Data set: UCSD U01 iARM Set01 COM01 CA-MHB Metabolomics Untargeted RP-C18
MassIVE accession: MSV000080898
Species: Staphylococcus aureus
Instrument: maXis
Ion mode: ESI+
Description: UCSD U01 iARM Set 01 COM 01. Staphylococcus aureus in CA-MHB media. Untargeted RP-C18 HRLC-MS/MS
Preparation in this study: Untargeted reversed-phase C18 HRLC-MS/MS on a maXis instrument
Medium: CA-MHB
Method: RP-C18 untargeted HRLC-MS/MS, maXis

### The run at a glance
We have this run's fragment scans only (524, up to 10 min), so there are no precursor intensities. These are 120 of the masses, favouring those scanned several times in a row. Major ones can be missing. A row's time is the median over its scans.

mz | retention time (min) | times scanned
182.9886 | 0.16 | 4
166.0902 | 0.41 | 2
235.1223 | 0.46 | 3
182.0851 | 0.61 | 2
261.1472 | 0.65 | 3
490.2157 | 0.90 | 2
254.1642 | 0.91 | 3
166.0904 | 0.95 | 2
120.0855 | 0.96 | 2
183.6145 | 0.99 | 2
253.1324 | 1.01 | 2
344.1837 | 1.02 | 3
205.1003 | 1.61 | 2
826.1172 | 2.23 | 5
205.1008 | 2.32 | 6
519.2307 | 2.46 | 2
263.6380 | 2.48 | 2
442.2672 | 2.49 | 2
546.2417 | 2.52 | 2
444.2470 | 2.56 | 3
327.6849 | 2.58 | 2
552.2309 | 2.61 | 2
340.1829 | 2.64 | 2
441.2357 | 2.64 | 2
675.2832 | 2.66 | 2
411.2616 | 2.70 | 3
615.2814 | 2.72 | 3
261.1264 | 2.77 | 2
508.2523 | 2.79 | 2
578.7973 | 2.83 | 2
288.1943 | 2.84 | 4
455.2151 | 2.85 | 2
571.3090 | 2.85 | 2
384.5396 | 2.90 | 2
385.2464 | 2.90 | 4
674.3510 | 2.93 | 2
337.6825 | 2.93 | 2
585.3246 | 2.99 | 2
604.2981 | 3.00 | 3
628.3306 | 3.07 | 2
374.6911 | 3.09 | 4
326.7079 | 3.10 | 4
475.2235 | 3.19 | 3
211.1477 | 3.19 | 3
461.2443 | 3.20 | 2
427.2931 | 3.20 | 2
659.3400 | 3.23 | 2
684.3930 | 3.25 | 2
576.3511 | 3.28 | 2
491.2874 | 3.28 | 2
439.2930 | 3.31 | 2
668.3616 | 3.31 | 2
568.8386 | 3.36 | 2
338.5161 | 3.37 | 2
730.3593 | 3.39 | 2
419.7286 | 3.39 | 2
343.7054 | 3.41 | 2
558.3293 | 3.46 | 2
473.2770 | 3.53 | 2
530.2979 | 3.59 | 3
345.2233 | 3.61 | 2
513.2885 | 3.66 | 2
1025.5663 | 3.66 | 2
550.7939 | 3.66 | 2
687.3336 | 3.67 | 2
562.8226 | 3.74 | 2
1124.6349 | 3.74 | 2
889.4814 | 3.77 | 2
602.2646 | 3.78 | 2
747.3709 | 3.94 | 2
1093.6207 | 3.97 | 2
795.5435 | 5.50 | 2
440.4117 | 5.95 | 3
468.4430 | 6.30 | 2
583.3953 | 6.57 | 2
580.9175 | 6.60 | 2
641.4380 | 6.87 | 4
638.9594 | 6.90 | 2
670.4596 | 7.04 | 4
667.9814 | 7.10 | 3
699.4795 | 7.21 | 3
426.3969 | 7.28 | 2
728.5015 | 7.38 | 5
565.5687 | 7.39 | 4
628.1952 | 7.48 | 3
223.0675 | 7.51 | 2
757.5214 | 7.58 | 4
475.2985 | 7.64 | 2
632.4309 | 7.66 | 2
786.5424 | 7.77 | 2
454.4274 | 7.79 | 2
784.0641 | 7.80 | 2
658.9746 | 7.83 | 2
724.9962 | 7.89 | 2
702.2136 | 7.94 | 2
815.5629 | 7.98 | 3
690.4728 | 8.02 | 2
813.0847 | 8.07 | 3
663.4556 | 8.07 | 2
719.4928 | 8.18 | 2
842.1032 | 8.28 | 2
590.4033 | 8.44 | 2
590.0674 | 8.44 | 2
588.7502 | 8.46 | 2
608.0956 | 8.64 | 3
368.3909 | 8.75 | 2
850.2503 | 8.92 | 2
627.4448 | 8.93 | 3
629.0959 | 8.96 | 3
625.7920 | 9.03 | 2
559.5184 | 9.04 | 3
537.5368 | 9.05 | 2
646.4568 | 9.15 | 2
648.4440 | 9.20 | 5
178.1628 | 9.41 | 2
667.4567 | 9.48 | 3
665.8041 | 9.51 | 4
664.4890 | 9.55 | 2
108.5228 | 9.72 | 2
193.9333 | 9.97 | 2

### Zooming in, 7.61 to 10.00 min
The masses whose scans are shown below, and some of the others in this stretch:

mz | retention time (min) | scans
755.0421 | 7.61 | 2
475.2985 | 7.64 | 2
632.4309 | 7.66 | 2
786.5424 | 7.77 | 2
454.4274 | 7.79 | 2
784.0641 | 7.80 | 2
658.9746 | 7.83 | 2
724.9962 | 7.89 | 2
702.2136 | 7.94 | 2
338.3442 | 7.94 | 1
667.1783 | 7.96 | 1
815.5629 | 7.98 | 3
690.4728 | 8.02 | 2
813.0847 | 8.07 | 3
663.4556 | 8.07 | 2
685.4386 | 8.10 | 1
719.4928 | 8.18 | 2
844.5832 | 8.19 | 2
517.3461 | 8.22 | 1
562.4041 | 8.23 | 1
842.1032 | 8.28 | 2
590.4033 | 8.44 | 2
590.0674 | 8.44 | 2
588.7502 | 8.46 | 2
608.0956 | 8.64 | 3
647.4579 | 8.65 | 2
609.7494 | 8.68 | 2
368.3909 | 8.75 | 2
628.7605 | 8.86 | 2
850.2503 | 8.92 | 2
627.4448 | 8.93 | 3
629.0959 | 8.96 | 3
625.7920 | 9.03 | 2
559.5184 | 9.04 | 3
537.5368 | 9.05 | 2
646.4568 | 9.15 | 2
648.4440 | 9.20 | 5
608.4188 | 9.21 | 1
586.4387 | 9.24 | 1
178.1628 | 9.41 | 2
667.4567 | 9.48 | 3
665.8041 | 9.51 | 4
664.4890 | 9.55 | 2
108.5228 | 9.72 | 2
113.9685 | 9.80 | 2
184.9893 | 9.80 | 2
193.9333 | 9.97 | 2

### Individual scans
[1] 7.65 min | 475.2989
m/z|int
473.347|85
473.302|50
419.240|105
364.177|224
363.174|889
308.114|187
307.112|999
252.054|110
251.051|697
Ion C28H44O4P+, likely [M+H]+ of C28H43O4P; structure open.

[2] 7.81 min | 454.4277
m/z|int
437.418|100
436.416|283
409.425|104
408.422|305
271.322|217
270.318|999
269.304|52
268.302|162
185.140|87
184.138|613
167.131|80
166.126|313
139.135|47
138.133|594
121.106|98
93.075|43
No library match. No formula scored well. Mass differences fit H2O to 436.416, CH2O2 to 408.422.

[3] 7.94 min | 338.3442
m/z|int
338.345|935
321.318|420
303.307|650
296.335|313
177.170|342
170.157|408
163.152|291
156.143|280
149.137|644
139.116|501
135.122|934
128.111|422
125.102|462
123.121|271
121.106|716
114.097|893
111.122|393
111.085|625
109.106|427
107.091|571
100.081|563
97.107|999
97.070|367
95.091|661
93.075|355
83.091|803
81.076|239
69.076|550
Best ion formula, uncertain: C22H44NO+. This scan alone may not settle the call. Some main peaks are unassigned, so the spectrum may be mixed.

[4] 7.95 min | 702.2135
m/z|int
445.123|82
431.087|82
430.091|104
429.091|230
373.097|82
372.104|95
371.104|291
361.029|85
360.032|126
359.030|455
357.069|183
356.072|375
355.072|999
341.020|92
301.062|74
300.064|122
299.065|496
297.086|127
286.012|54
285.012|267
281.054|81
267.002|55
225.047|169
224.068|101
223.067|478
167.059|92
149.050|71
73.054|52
Reads as siloxane background ion.

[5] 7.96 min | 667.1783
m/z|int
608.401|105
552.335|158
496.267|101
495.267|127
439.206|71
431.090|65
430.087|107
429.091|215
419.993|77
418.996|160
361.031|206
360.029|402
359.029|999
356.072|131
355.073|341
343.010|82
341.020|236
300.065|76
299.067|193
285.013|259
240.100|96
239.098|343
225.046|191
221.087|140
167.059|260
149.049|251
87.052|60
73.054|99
Reads as siloxane background ion.

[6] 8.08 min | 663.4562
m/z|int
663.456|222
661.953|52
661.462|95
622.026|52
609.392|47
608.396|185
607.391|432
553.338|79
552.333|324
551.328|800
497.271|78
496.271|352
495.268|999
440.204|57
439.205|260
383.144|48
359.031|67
C42H63O4P, seen as [M+H]+. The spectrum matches Tris(2,4-di-tert-butylphenyl)phosphate, CC(C)(C)c1ccc(OP(=O)(Oc2ccc(C(C)(C)C)cc2C(C)(C)C)Oc2ccc(C(C)(C)C)cc2C(C)(C)C)c(C(C)(C)C)c1 (MSI level 2). (Organic acids and derivatives > Organic phosphoric acids and derivatives).
Peaks:
- 383.144 C22H24O4P+
- 439.205 C26H32O4P+
- 495.268 C30H40O4P+
- 551.328 C34H48O4P+
- 607.391 C38H56O4P+ (loss of C4H8)
- 663.456 precursor

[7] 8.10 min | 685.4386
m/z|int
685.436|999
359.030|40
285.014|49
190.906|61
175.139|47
Comes out with scan 6, and together they fit one molecule, C42H63O4P, as [M+H]+ there and [M+Na]+ here. So this ion is probably C42H63NaO4P+.

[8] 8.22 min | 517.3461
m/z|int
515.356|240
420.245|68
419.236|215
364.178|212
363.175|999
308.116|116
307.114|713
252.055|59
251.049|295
Ion C31H50O4P+, likely [M+H]+ of C31H49O4P; structure open.

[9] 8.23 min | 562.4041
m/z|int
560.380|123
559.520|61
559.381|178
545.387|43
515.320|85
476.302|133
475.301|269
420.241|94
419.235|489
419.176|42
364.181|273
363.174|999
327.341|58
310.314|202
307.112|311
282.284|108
Best ion formula, uncertain: C33H57NO4P+.
Peaks:
- 363.174 C20H28O4P+
- 419.235 C24H36O4P+
- 475.301 C28H44O4P+ (loss of C5H13N)

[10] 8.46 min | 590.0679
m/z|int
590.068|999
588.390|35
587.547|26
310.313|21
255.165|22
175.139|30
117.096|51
Reads as inorganic or metal-containing ion. This scan alone may not settle the call.

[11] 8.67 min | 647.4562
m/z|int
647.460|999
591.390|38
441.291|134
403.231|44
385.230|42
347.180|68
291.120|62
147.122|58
[M+H]+ of C42H63O3P; best candidate, uncertain: Irgafos 168, CC(C)(C)c1ccc(OP(Oc2ccc(C(C)(C)C)cc2C(C)(C)C)Oc2ccc(C(C)(C)C)cc2C(C)(C)C)c(C(C)(C)C)c1. Class: Benzene and substituted derivatives. This scan alone may not settle the call.
Peaks:
- 347.180 C27H23+
- 647.460 precursor
Ranked candidates for C42H63O3P [M+H]+:
- 0.53 Irgafos 168, CC(C)(C)c1ccc(OP(Oc2ccc(C(C)(C)C)cc2C(C)(C)C)Oc2ccc(C(C)(C)C)cc2C(C)(C)C)c(C(C)(C)C)c1
- 0.05 tris(2,6-ditert-butylphenyl) phosphite, CC(C)(C)c1cccc(C(C)(C)C)c1OP(Oc1c(C(C)(C)C)cccc1C(C)(C)C)Oc1c(C(C)(C)C)cccc1C(C)(C)C
- 0.04 tris(2,5-dibutylphenyl) phosphite, CCCCc1ccc(CCCC)c(OP(Oc2cc(CCCC)ccc2CCCC)Oc2cc(CCCC)ccc2CCCC)c1
- 0.38 other

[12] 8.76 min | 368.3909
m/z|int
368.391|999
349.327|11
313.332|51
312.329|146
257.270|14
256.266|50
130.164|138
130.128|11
Composition C24H50NO+; not identified further. This scan alone may not settle the call.

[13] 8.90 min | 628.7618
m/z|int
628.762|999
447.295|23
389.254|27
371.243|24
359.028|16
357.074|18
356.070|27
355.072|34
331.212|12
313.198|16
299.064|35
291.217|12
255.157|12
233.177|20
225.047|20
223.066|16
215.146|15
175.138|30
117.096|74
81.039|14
Reads as siloxane background ion. This scan alone may not settle the call.

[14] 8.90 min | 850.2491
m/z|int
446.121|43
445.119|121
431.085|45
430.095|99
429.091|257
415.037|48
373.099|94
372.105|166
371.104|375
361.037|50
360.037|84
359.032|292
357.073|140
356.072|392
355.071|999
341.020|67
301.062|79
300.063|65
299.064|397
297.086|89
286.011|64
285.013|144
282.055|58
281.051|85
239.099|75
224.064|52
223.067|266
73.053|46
Reads as siloxane background ion.

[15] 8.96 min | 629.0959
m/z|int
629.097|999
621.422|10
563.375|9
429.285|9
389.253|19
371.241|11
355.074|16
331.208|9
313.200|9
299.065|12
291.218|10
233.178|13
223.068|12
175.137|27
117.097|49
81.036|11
Reads as siloxane background ion. This scan alone may not settle the call.

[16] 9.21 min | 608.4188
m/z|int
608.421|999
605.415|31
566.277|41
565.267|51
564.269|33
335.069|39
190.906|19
Best ion formula, uncertain: C36H60NNaO3P+. This ion alone may not settle the call.

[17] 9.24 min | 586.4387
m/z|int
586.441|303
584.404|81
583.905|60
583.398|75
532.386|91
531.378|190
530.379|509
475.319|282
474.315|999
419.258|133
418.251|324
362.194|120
Ion C36H61NO3P+, likely [M+H]+ of C36H60NO3P; structure open. Class: Benzene and substituted derivatives.
Peaks:
- 418.251 C24H37NO3P+
- 474.315 C28H45NO3P+
- 530.379 C32H53NO3P+ (loss of C4H8)
- 586.441 precursor
Ranked candidates for C36H60NO3P [M+H]+:
- 0.11 CCCCN(CCCC)P(=O)(Oc1ccc(C(C)(C)C)cc1C(C)(C)C)Oc1ccc(C(C)(C)C)cc1C(C)(C)C (in silico)
- 0.03 CC(C)(C)c1cc(C(C)(C)C)c(OP(N)(=O)Oc2c(C(C)(C)C)cc(C(C)(C)C)cc2C(C)(C)C)c(C(C)(C)C)c1 (in silico)
- 0.86 other

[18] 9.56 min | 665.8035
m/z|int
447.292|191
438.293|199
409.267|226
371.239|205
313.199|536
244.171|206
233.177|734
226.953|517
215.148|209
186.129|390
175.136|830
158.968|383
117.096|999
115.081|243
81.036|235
Reads as inorganic or metal-containing ion. This scan alone may not settle the call.

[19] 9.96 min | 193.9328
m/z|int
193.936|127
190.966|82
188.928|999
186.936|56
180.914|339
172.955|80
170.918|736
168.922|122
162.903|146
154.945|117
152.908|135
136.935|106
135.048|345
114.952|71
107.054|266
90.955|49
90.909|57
Reads as inorganic or metal-containing ion.

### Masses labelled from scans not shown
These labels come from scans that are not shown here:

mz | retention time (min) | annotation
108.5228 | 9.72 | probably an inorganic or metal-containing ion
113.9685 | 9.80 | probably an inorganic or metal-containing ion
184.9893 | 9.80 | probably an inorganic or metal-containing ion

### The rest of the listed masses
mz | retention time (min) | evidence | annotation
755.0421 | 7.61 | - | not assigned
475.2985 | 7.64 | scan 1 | probably C28H43O4P [M+H]+
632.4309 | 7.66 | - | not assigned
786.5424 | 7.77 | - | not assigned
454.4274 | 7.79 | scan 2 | not assigned
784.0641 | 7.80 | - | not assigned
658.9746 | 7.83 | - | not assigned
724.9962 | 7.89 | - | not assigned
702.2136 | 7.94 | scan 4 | probably a siloxane background ion
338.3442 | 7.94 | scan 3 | tentatively C22H44NO+ (the spectrum may be mixed)
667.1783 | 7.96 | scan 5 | probably a siloxane background ion
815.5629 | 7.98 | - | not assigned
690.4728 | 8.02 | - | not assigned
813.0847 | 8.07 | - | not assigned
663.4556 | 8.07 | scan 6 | putatively Tris(2,4-di-tert-butylphenyl)phosphate, C42H63O4P [M+H]+, usually a lab contaminant
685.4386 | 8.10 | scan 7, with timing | probably [M+Na]+ of the molecule that gives 663.4556 (putatively Tris(2,4-di-tert-butylphenyl)phosphate), usually a lab contaminant
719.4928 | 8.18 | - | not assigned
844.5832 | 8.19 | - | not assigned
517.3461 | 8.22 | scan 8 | probably C31H49O4P [M+H]+
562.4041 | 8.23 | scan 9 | tentatively C33H57NO4P+
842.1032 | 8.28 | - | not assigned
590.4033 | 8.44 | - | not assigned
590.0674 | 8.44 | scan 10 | probably an inorganic or metal-containing ion
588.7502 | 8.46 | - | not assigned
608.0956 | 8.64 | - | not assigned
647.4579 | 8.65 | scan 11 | tentatively Irgafos 168, C42H63O3P [M+H]+, usually a lab contaminant
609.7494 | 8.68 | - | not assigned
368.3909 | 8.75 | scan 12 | probably C24H50NO+
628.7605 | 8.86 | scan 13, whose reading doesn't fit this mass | not assigned
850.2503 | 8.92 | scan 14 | probably a siloxane background ion
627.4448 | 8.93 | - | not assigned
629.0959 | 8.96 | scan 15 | probably a siloxane background ion
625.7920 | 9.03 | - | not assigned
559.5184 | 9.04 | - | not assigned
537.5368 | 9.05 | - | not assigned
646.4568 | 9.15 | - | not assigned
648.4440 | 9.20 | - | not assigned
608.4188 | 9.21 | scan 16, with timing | probably [M+Na]+ of the molecule that gives 586.4387 (C36H60NO3P)
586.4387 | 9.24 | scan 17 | probably C36H60NO3P [M+H]+
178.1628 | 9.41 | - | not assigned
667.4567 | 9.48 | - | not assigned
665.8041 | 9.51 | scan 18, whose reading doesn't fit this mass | not assigned
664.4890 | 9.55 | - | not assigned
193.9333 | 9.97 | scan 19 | probably an inorganic or metal-containing ion

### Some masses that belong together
- At 8.07 min, 2 masses probably come from one molecule, putatively Tris(2,4-di-tert-butylphenyl)phosphate (C42H63O4P), usually a lab contaminant: 663.4556 [M+H]+ and 685.4386 [M+Na]+.
- At 9.24 min, 2 masses probably come from one molecule, C36H60NO3P: 586.4387 [M+H]+ and 608.4188 [M+Na]+.